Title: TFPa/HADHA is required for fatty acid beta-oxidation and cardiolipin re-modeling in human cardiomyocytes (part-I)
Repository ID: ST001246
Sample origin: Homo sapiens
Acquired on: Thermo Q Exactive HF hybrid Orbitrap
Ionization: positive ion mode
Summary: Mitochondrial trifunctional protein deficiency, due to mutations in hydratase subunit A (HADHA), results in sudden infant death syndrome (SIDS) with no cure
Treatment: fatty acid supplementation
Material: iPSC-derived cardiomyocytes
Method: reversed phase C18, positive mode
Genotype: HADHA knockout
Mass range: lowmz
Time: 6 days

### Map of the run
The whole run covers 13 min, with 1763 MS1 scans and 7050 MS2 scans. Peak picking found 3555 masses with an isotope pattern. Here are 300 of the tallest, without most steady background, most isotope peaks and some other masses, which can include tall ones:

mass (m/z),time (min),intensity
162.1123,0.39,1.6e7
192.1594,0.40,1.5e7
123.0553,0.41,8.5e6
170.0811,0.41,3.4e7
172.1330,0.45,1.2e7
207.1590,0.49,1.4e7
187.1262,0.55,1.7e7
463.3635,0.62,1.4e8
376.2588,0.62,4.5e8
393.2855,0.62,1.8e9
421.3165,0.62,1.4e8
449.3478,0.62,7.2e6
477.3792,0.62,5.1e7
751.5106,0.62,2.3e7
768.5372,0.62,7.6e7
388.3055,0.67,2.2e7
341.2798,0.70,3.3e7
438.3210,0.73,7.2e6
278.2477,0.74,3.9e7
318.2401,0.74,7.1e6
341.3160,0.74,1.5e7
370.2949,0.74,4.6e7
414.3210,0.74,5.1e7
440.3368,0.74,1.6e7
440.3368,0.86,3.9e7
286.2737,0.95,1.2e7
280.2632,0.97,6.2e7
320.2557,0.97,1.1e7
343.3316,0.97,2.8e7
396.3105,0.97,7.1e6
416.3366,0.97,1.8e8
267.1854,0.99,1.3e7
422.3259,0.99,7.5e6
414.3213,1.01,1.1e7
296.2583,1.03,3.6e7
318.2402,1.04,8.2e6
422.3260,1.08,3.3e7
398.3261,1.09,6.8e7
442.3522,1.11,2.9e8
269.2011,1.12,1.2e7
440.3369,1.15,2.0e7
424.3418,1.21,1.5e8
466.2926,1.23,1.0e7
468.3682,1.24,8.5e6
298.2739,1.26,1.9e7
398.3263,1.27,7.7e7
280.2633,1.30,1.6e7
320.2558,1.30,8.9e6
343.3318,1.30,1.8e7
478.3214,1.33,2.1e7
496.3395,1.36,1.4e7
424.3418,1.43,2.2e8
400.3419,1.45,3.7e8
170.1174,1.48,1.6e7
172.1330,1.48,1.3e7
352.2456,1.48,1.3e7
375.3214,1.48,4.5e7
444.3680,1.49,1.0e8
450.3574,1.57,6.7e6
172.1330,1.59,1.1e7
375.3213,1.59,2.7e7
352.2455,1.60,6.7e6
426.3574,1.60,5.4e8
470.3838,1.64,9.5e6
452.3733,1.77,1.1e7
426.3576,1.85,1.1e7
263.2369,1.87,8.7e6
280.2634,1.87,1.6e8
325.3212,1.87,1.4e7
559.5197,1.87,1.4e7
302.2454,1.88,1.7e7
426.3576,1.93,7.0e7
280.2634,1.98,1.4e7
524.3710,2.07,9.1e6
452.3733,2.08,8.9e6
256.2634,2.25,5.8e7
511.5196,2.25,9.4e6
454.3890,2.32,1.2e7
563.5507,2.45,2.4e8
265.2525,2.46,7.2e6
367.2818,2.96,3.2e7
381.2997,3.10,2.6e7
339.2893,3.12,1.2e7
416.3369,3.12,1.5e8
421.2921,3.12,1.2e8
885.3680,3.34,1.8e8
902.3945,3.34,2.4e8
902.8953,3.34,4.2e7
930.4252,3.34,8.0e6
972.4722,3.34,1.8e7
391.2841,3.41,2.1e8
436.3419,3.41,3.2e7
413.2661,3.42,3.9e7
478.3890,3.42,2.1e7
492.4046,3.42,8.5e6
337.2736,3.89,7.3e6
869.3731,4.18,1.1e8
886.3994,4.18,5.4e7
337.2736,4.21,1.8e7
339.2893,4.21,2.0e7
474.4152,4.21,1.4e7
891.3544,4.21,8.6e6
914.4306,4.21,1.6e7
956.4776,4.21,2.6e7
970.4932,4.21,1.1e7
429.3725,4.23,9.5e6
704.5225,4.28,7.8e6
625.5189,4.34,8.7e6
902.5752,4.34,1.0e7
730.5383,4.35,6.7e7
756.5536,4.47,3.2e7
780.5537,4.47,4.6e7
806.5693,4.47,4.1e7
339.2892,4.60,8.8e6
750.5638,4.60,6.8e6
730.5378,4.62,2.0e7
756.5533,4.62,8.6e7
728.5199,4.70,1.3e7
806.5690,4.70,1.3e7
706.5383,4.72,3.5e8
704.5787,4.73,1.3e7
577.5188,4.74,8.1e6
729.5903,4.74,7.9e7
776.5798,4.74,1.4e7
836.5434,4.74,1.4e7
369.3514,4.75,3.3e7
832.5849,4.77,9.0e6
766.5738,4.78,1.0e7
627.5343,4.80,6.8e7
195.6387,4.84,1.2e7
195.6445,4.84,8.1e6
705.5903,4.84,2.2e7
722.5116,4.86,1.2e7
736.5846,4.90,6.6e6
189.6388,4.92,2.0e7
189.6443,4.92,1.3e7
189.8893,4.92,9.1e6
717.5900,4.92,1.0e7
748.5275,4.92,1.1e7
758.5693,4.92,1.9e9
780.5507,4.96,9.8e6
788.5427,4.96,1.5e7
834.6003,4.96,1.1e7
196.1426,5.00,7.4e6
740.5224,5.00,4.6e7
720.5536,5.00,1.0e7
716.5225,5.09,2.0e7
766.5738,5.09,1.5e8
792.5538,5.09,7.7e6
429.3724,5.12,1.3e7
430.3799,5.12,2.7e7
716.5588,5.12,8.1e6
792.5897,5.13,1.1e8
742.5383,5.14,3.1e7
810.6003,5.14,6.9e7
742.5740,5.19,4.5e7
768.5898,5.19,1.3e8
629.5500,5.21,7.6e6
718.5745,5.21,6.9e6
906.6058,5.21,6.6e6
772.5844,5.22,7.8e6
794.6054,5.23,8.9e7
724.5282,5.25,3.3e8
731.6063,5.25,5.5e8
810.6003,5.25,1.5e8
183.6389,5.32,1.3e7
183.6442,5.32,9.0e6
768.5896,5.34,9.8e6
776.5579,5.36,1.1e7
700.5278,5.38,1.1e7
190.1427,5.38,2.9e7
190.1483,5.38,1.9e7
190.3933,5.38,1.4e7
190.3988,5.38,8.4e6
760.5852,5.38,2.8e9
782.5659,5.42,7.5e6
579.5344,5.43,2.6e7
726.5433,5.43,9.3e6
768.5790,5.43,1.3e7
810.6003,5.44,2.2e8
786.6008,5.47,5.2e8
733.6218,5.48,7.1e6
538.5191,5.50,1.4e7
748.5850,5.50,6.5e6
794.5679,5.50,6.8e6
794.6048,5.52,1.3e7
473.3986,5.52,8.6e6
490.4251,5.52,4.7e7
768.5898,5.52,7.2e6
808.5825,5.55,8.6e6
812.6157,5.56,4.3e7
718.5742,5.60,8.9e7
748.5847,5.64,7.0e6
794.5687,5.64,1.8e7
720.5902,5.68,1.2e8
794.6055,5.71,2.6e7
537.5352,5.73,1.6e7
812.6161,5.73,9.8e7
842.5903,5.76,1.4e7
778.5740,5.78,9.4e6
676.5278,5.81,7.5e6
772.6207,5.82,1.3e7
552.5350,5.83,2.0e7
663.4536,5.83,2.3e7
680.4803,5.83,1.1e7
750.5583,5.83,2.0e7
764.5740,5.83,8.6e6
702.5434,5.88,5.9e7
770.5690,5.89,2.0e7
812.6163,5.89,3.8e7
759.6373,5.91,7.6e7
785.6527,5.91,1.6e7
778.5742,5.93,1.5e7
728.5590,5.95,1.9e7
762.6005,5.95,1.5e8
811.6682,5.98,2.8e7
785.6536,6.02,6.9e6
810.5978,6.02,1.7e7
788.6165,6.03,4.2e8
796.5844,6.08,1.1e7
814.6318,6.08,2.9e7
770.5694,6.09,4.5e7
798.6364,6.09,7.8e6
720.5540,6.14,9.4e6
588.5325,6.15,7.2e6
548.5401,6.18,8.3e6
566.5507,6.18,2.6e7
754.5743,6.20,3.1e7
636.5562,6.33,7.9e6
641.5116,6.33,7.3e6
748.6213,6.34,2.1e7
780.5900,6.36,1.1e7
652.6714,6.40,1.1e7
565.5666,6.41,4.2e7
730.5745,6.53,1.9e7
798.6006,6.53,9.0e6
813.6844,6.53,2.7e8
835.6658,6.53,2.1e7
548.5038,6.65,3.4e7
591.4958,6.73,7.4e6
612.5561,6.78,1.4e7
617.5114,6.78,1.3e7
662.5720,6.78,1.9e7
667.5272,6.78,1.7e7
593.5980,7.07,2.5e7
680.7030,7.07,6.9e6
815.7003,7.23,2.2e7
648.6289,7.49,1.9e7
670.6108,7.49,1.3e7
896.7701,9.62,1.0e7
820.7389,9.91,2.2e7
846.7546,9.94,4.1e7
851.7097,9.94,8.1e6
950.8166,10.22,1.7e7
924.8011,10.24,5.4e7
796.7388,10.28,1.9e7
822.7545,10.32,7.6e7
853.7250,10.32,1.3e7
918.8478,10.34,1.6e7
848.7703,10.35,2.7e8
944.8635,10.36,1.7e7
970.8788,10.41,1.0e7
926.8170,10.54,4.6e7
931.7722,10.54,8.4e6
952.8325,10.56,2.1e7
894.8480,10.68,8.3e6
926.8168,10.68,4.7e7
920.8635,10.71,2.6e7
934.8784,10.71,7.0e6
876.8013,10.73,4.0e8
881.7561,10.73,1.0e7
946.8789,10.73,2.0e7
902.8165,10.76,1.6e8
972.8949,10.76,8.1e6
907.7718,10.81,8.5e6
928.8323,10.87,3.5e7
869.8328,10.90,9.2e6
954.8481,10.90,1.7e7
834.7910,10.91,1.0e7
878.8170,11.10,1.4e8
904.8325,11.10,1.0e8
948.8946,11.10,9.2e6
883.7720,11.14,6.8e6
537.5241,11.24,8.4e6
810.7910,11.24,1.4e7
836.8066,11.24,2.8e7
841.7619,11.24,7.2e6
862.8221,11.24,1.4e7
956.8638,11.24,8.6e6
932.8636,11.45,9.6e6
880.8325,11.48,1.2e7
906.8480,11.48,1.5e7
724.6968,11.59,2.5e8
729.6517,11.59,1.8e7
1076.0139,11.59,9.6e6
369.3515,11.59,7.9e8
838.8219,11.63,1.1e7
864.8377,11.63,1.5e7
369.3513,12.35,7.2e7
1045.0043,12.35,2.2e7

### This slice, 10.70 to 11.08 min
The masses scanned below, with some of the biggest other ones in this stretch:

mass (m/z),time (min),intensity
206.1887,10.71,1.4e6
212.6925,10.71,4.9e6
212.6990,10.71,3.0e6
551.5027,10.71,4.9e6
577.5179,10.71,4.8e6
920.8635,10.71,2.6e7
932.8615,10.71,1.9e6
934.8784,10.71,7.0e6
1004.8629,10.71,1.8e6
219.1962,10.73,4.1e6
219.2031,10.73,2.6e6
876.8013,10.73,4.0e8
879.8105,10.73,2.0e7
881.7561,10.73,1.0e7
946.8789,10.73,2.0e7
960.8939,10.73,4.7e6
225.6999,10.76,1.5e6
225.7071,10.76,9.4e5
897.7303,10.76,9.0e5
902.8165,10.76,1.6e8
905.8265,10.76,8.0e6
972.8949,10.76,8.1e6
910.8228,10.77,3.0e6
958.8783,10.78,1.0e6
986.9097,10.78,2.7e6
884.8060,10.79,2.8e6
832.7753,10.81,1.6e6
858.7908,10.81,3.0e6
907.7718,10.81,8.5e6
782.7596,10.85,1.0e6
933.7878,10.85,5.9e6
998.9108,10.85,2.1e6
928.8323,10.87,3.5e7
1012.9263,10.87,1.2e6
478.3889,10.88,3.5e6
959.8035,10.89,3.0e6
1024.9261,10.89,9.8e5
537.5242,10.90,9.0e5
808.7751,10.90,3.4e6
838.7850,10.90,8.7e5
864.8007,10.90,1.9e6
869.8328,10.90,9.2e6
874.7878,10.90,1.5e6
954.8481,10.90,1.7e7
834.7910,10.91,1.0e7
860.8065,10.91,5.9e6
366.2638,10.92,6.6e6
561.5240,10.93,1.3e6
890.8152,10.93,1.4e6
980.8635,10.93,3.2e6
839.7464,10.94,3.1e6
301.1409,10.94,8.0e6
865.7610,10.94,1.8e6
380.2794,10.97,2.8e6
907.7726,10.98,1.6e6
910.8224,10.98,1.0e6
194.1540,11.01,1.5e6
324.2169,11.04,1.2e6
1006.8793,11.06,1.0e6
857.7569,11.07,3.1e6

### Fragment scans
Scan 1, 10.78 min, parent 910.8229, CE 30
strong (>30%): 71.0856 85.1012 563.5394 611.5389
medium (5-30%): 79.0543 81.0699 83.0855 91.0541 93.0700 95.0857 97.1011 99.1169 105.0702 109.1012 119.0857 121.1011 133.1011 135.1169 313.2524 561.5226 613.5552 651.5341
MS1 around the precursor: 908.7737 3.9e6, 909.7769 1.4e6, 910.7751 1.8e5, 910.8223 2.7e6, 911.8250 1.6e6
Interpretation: Ion formula probably C59H108NO5+. (p = 0.52).
Peak formulas, by exact mass:
  613.5552: C41H73O3+
  611.5389: C41H71O3+
  563.5394: C37H71O3+
  561.5226: C37H69O3+
  313.2524: C22H33O+
  135.1169: C10H15+
  133.1011: C10H13+
  121.1011: C9H13+
  119.0857: C9H11+
  109.1012: C8H13+
  105.0702: C8H9+
  99.1169: C7H15+
  97.1011: C7H13+
  95.0857: C7H11+
  93.0700: C7H9+
  91.0541: C7H7+
  85.1012: C6H13+
  83.0855: C6H11+
  81.0699: C6H9+
  79.0543: C6H7+
  71.0856: C5H11+

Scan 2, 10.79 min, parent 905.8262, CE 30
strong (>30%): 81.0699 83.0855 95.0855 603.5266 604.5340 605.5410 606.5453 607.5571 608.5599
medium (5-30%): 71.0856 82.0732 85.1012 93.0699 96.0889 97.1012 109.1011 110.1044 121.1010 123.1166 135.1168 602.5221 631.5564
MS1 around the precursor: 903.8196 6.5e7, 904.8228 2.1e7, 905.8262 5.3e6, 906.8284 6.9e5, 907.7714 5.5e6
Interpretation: Fragments with one fitting formula: 135.1168 C10H15+, 123.1166 C9H15+, 121.1010 C9H13+, 109.1011 C8H13+, 97.1012 C7H13+, 95.0855 C7H11+, 93.0699 C7H9+, 85.1012 C6H13+, 83.0855 C6H11+, 81.0699 C6H9+, 71.0856 C5H11+. Formula: undetermined. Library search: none. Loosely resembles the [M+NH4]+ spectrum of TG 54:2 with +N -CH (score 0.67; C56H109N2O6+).

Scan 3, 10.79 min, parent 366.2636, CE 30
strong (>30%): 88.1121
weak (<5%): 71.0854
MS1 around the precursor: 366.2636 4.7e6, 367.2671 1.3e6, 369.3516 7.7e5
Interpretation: The ion is C21H36NO4+. (p = 0.92).
Peak formulas, by exact mass:
  88.1121: C5H14N+

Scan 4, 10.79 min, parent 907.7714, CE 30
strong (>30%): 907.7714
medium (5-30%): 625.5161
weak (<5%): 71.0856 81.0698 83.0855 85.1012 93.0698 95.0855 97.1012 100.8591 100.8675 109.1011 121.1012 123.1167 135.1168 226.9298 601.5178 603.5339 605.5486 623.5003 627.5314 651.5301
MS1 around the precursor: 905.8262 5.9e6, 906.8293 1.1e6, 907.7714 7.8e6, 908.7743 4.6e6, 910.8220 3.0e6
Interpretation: Ion C57H104NaO6+, likely [M+Na]+ of C57H104O6; structure open. (p = 0.89). Likely class: Glycerolipids.
Peak formulas, by exact mass:
  907.7714: C57H104NaO6+ precursor
  627.5314: C39H72NaO4+
  625.5161: C39H70NaO4+
  623.5003: C39H68NaO4+
  135.1168: C10H15+
  123.1167: C9H15+
  121.1012: C9H13+
  109.1011: C8H13+
  97.1012: C7H13+
  95.0855: C7H11+
  93.0698: C7H9+
  85.1012: C6H13+
  83.0855: C6H11+
  81.0698: C6H9+
  71.0856: C5H11+

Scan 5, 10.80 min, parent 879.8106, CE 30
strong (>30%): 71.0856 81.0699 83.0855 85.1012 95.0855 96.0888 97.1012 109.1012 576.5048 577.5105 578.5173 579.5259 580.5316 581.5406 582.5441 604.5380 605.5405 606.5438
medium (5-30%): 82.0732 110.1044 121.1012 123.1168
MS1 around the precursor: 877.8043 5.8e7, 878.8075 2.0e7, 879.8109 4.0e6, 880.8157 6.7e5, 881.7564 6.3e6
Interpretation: Fragments with one fitting formula: 123.1168 C9H15+, 121.1012 C9H13+, 109.1012 C8H13+, 97.1012 C7H13+, 95.0855 C7H11+, 85.1012 C6H13+, 83.0855 C6H11+, 81.0699 C6H9+, 71.0856 C5H11+. Formula: undetermined. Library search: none.

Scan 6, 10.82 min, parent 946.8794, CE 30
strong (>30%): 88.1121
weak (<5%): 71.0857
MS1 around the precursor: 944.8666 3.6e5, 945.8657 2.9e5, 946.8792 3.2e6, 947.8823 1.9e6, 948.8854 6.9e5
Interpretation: Ion formula probably C60H116NO6+. (p = 0.76)

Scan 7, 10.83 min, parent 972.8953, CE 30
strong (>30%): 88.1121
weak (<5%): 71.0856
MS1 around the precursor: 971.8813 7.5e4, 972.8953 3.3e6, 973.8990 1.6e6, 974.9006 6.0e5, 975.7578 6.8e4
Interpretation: Ion formula probably C62H118NO6+. (p = 0.78).
Peak formulas, by exact mass:
  71.0856: C5H11+

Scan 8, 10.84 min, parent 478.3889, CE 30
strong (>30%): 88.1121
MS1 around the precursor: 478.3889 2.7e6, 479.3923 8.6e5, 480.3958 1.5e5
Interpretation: The ion is C29H52NO4+. (p = 0.94). Likely class: Steroids and steroid derivatives. A better scan would help confirm this.
Peak formulas, by exact mass:
  88.1121: C5H14N+

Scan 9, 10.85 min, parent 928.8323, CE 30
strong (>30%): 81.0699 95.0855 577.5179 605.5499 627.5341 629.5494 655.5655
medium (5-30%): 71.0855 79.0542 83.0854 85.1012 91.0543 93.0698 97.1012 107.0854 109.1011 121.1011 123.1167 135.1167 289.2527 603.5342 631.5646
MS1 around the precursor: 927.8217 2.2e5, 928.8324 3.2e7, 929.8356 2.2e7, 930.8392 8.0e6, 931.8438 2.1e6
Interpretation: triacylglycerol; TG 56:4; C59H106O6; [M+NH4]+.
Peak formulas, by exact mass:
  655.5655: C43H75O4+
  631.5646: C41H75O4+
  629.5494: C41H73O4+
  627.5341: C41H71O4+
  605.5499: C39H73O4+
  603.5342: C39H71O4+
  577.5179: C37H69O4+
  289.2527: C20H33O+
  135.1167: C10H15+
  123.1167: C9H15+
  121.1011: C9H13+
  109.1011: C8H13+
  107.0854: C8H11+
  97.1012: C7H13+
  95.0855: C7H11+
  93.0698: C7H9+
  91.0543: C7H7+
  85.1012: C6H13+
  83.0854: C6H11+
  81.0699: C6H9+
  79.0542: C6H7+
  71.0855: C5H11+

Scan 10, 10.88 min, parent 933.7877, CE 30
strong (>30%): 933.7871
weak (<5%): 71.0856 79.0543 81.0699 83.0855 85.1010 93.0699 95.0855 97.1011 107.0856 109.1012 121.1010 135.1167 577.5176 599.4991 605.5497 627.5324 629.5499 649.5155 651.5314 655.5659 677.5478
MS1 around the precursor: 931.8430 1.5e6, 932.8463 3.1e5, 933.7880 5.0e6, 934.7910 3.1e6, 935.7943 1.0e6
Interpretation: Elutes with scan 9, and the two masses fit one molecule, C59H106O6, as [M+NH4]+ there and [M+Na]+ here. So this ion is probably C59H106NaO6+.
Peak formulas, by exact mass:
  933.7871: C59H106NaO6+ precursor
  677.5478: C43H74NaO4+
  655.5659: C43H75O4+
  651.5314: C41H72NaO4+
  649.5155: C41H70NaO4+
  629.5499: C41H73O4+
  627.5324: C39H72NaO4+
  605.5497: C39H73O4+
  599.4991: C37H68NaO4+
  135.1167: C10H15+
  121.1010: C9H13+
  109.1012: C8H13+
  107.0856: C8H11+
  97.1011: C7H13+
  95.0855: C7H11+
  93.0699: C7H9+
  85.1010: C6H13+
  83.0855: C6H11+
  81.0699: C6H9+
  79.0543: C6H7+
  71.0856: C5H11+

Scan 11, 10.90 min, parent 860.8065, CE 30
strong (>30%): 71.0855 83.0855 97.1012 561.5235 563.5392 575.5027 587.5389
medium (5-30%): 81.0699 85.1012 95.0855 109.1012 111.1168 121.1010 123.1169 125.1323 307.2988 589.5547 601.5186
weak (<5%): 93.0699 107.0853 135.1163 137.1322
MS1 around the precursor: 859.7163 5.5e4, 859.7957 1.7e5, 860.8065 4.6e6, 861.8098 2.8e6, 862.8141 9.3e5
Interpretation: Ion C55H106NO5+, likely [M+NH4]+ of C55H102O5; structure open. (p = 0.95). Likely class: Glycerolipids.
Peak formulas, by exact mass:
  589.5547: C39H73O3+
  587.5389: C39H71O3+
  575.5027: C37H67O4+
  563.5392: C37H71O3+
  561.5235: C37H69O3+
  307.2988: C21H39O+
  135.1163: C10H15+
  125.1323: C9H17+
  123.1169: C9H15+
  121.1010: C9H13+
  111.1168: C8H15+
  109.1012: C8H13+
  97.1012: C7H13+
  95.0855: C7H11+
  93.0699: C7H9+
  85.1012: C6H13+
  83.0855: C6H11+
  81.0699: C6H9+
  71.0855: C5H11+

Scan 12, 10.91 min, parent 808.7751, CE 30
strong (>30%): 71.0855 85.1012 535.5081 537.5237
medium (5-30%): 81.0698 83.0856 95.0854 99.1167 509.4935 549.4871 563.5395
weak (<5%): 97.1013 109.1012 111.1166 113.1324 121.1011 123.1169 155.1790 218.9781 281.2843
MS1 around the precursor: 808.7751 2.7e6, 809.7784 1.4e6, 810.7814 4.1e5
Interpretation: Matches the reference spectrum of TG O-48:1: C51H98O5, ion [M+NH4]+. Compound class: ether triacylglycerol.
Peak formulas, by exact mass:
  563.5395: C37H71O3+
  537.5237: C35H69O3+
  535.5081: C35H67O3+
  509.4935: C33H65O3+
  281.2843: C19H37O+
  155.1790: C11H23+
  123.1169: C9H15+
  113.1324: C8H17+
  111.1166: C8H15+
  109.1012: C8H13+
  99.1167: C7H15+
  97.1013: C7H13+
  95.0854: C7H11+
  85.1012: C6H13+
  83.0856: C6H11+
  81.0698: C6H9+
  71.0855: C5H11+

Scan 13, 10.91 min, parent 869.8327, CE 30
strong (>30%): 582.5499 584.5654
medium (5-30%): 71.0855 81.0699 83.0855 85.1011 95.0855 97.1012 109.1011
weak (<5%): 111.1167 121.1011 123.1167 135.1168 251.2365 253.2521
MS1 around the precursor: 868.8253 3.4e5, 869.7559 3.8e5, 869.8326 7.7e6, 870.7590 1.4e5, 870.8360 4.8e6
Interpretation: Fragments with one fitting formula: 109.1011 C8H13+, 97.1012 C7H13+, 95.0855 C7H11+, 85.1011 C6H13+, 83.0855 C6H11+, 81.0699 C6H9+, 71.0855 C5H11+. Formula: undetermined. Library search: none.

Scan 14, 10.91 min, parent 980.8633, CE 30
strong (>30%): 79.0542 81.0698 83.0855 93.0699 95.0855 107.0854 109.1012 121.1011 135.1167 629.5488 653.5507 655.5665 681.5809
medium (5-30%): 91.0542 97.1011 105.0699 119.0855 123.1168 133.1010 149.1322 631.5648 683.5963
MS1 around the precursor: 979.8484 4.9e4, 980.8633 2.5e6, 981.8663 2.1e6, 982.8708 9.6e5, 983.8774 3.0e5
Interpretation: Lipid: TG 60:6 (C63H110O6, [M+NH4]+).
Peak formulas, by exact mass:
  683.5963: C45H79O4+
  681.5809: C45H77O4+
  655.5665: C43H75O4+
  653.5507: C43H73O4+
  631.5648: C41H75O4+
  629.5488: C41H73O4+
  149.1322: C11H17+
  135.1167: C10H15+
  133.1010: C10H13+
  123.1168: C9H15+
  121.1011: C9H13+
  119.0855: C9H11+
  109.1012: C8H13+
  107.0854: C8H11+
  105.0699: C8H9+
  97.1011: C7H13+
  95.0855: C7H11+
  93.0699: C7H9+
  91.0542: C7H7+
  83.0855: C6H11+
  81.0698: C6H9+
  79.0542: C6H7+

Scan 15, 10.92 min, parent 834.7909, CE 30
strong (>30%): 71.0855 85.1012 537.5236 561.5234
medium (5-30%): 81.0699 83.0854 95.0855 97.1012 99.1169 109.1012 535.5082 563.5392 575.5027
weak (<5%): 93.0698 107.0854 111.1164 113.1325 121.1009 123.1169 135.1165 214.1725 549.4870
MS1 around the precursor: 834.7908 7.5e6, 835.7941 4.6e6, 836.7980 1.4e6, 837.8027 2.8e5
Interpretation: Ion C53H104NO5+, likely [M+NH4]+ of C53H100O5; structure open. (p = 0.98). Likely class: Glycerolipids.
Peak formulas, by exact mass:
  563.5392: C37H71O3+
  561.5234: C37H69O3+
  537.5236: C35H69O3+
  535.5082: C35H67O3+
  109.1012: C8H13+
  99.1169: C7H15+
  97.1012: C7H13+
  95.0855: C7H11+
  85.1012: C6H13+
  83.0854: C6H11+
  81.0699: C6H9+
  71.0855: C5H11+

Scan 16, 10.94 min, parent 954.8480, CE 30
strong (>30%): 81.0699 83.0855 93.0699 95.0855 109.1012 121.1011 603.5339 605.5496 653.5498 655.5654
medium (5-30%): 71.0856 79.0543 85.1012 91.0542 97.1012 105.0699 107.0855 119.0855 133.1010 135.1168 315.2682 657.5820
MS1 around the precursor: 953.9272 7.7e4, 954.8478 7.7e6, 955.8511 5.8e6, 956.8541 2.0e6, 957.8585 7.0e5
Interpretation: Lipid: TG 58:5 (C61H108O6, [M+NH4]+).
Peak formulas, by exact mass:
  657.5820: C43H77O4+
  655.5654: C43H75O4+
  653.5498: C43H73O4+
  605.5496: C39H73O4+
  603.5339: C39H71O4+
  315.2682: C22H35O+
  135.1168: C10H15+
  133.1010: C10H13+
  121.1011: C9H13+
  119.0855: C9H11+
  109.1012: C8H13+
  107.0855: C8H11+
  105.0699: C8H9+
  97.1012: C7H13+
  95.0855: C7H11+
  93.0699: C7H9+
  91.0542: C7H7+
  85.1012: C6H13+
  83.0855: C6H11+
  81.0699: C6H9+
  79.0543: C6H7+
  71.0856: C5H11+

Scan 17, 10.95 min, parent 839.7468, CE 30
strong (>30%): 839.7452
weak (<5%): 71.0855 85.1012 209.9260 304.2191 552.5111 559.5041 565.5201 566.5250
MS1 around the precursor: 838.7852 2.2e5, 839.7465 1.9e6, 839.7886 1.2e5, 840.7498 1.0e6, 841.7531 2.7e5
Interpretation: Ion formula probably C53H100NaO5+.
Peak formulas, by exact mass:
  839.7452: C53H100NaO5+ precursor
  565.5201: C36H69O4+
  85.1012: C6H13+
  71.0855: C5H11+

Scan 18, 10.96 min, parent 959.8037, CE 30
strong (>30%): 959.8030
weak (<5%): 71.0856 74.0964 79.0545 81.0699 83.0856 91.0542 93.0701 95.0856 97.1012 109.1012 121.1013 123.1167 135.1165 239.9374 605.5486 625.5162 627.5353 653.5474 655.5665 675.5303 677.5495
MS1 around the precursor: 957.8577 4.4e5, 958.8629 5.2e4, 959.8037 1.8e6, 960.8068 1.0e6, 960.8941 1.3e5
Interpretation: Elutes with scan 16, and together they fit one molecule, C61H108O6, as [M+NH4]+ there and [M+Na]+ here. So this ion is probably C61H108NaO6+.
Peak formulas, by exact mass:
  959.8030: C61H108NaO6+ precursor
  675.5303: C43H72NaO4+
  655.5665: C43H75O4+
  653.5474: C41H74NaO4+
  627.5353: C41H71O4+
  625.5162: C39H70NaO4+
  135.1165: C10H15+
  123.1167: C9H15+
  121.1013: C9H13+
  109.1012: C8H13+
  97.1012: C7H13+
  95.0856: C7H11+
  93.0701: C7H9+
  91.0542: C7H7+
  83.0856: C6H11+
  81.0699: C6H9+
  79.0545: C6H7+
  71.0856: C5H11+

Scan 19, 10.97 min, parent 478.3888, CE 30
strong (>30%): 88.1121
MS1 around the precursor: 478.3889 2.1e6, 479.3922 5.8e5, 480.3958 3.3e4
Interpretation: Ion formula probably C29H52NO4+. (p = 0.90). Likely class: Steroids and steroid derivatives. A better scan would help confirm this.
Peak formulas, by exact mass:
  88.1121: C5H14N+

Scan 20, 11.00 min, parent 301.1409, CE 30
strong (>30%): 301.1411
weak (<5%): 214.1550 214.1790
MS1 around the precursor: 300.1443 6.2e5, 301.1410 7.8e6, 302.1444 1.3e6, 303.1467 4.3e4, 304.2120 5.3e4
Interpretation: The ion is C16H22NaO4+. Another ion of the same compound would help confirm this.

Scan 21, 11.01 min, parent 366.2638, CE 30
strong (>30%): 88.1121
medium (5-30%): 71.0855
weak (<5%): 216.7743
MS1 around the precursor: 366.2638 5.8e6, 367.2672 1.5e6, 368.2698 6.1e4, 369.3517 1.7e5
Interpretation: The ion is C21H36NO4+. (p = 0.91).
Peak formulas, by exact mass:
  88.1121: C5H14N+
  71.0855: C5H11+

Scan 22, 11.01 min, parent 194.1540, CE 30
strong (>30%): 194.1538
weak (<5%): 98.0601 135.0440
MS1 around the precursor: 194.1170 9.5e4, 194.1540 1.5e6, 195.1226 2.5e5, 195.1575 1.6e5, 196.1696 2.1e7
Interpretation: Ion formula probably C12H20NO+.

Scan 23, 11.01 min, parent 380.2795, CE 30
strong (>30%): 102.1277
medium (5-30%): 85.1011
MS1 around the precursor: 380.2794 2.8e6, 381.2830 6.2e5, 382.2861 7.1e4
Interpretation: Ion formula probably C22H38NO4+. (p = 0.80).
Peak formulas, by exact mass:
  102.1277: C6H16N+
  85.1011: C6H13+

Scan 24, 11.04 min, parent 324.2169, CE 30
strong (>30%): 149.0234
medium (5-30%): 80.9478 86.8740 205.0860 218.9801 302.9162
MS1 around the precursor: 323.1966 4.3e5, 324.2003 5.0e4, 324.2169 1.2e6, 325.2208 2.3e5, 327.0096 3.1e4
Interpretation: Ion C18H30NO4+, likely [M+NH4]+ of C18H26O4; structure open. (p = 0.96). Likely class: Benzene and substituted derivatives.
Possible structures for C18H26O4 [M+NH4]+ (probability):
  12% 1-O-butyl 2-O-hexyl benzene-1,2-dicarboxylate, CCCCCCOC(=O)c1ccccc1C(=O)OCCCC
  88% none of these
Peak formulas, by exact mass:
  149.0234: C8H5O3+

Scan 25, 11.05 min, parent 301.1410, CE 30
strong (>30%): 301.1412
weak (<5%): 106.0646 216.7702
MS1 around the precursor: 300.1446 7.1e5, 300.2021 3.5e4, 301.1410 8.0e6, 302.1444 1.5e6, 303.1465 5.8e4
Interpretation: The ion is C16H22NaO4+. Another ion of the same compound would help confirm this.

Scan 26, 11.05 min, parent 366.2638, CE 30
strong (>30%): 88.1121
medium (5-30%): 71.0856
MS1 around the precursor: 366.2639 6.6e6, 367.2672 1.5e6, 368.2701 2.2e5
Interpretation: Ion formula probably C21H36NO4+. (p = 0.90).
Peak formulas, by exact mass:
  88.1121: C5H14N+
  71.0856: C5H11+

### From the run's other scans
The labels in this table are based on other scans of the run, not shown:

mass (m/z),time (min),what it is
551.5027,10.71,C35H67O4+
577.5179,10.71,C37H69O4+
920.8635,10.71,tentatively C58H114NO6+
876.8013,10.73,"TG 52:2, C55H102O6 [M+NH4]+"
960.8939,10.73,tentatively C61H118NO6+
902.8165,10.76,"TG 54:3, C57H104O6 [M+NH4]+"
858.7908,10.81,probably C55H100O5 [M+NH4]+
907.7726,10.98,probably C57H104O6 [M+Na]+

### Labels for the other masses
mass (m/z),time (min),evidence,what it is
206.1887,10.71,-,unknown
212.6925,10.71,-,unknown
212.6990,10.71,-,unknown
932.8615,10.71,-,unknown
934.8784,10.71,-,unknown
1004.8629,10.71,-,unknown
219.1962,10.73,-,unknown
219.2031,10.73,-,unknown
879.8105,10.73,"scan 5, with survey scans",probably an isotope peak of 876.8013
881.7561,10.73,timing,probably [M+Na]+ of the molecule that gives 876.8013 (TG 52:2)
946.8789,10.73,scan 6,tentatively C60H116NO6+
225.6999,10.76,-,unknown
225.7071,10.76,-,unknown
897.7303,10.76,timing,probably [M+K]+ of the molecule that gives 876.8013 (TG 52:2)
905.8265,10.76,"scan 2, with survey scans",probably an isotope peak of 902.8165
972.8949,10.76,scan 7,tentatively C62H118NO6+
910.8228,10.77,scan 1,tentatively C59H108NO5+
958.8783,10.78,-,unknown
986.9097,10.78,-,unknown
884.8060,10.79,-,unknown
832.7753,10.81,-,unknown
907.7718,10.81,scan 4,probably C57H104O6 [M+Na]+
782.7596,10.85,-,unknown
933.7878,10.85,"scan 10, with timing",probably [M+Na]+ of the molecule that gives 928.8323 (TG 56:4)
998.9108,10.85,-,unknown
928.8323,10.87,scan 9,"TG 56:4, C59H106O6 [M+NH4]+"
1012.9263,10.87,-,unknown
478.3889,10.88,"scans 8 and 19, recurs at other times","probably C29H52NO4+ (perhaps background, or a peak's tail)"
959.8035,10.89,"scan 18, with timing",probably [M+Na]+ of the molecule that gives 954.8481 (TG 58:5)
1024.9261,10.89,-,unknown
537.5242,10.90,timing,probably an in-source fragment of the molecule that gives 808.7751 (putatively TG O-48:1)
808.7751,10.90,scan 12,"putatively TG O-48:1, C51H98O5 [M+NH4]+"
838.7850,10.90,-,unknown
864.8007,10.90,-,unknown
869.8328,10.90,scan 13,unknown
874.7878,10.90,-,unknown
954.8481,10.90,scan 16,"TG 58:5, C61H108O6 [M+NH4]+"
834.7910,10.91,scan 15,probably C53H100O5 [M+NH4]+
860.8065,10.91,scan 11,probably C55H102O5 [M+NH4]+
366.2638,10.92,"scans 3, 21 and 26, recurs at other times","C21H36NO4+ (perhaps background, or a peak's tail)"
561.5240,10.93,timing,probably an in-source fragment of the molecule that gives 834.7910 (C53H100O5)
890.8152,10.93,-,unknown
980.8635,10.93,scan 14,"TG 60:6, C63H110O6 [M+NH4]+"
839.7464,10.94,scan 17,tentatively C53H100NaO5+
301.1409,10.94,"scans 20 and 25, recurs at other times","probably C16H22NaO4+ (perhaps background, or a peak's tail)"
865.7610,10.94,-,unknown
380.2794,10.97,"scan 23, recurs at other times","tentatively C22H38NO4+ (perhaps background, or a peak's tail)"
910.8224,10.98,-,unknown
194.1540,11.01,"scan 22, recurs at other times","tentatively C12H20NO+ (perhaps background, or a peak's tail)"
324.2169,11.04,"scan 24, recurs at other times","probably C18H26O4 [M+NH4]+ (perhaps background, or a peak's tail)"
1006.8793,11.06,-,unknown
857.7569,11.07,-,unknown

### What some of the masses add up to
- At 10.73 min, 3 masses probably come from one molecule, TG 52:2 (C55H102O6): 876.8013 [M+NH4]+, 881.7561 [M+Na]+ and 897.7303 [M+K]+.
- At 10.87 min, 2 masses probably come from one molecule, TG 56:4 (C59H106O6): 928.8323 [M+NH4]+ and 933.7878 [M+Na]+.
- At 10.90 min, 2 masses probably come from one molecule, TG 58:5 (C61H108O6): 954.8481 [M+NH4]+ and 959.8035 [M+Na]+.
- At 10.90 min, 2 masses probably come from one molecule, putatively TG O-48:1 (C51H98O5): 808.7751 [M+NH4]+ and 537.5242 fragment.
- At 10.91 min, 2 masses probably come from one molecule, C53H100O5: 834.7910 [M+NH4]+ and 561.5240 fragment.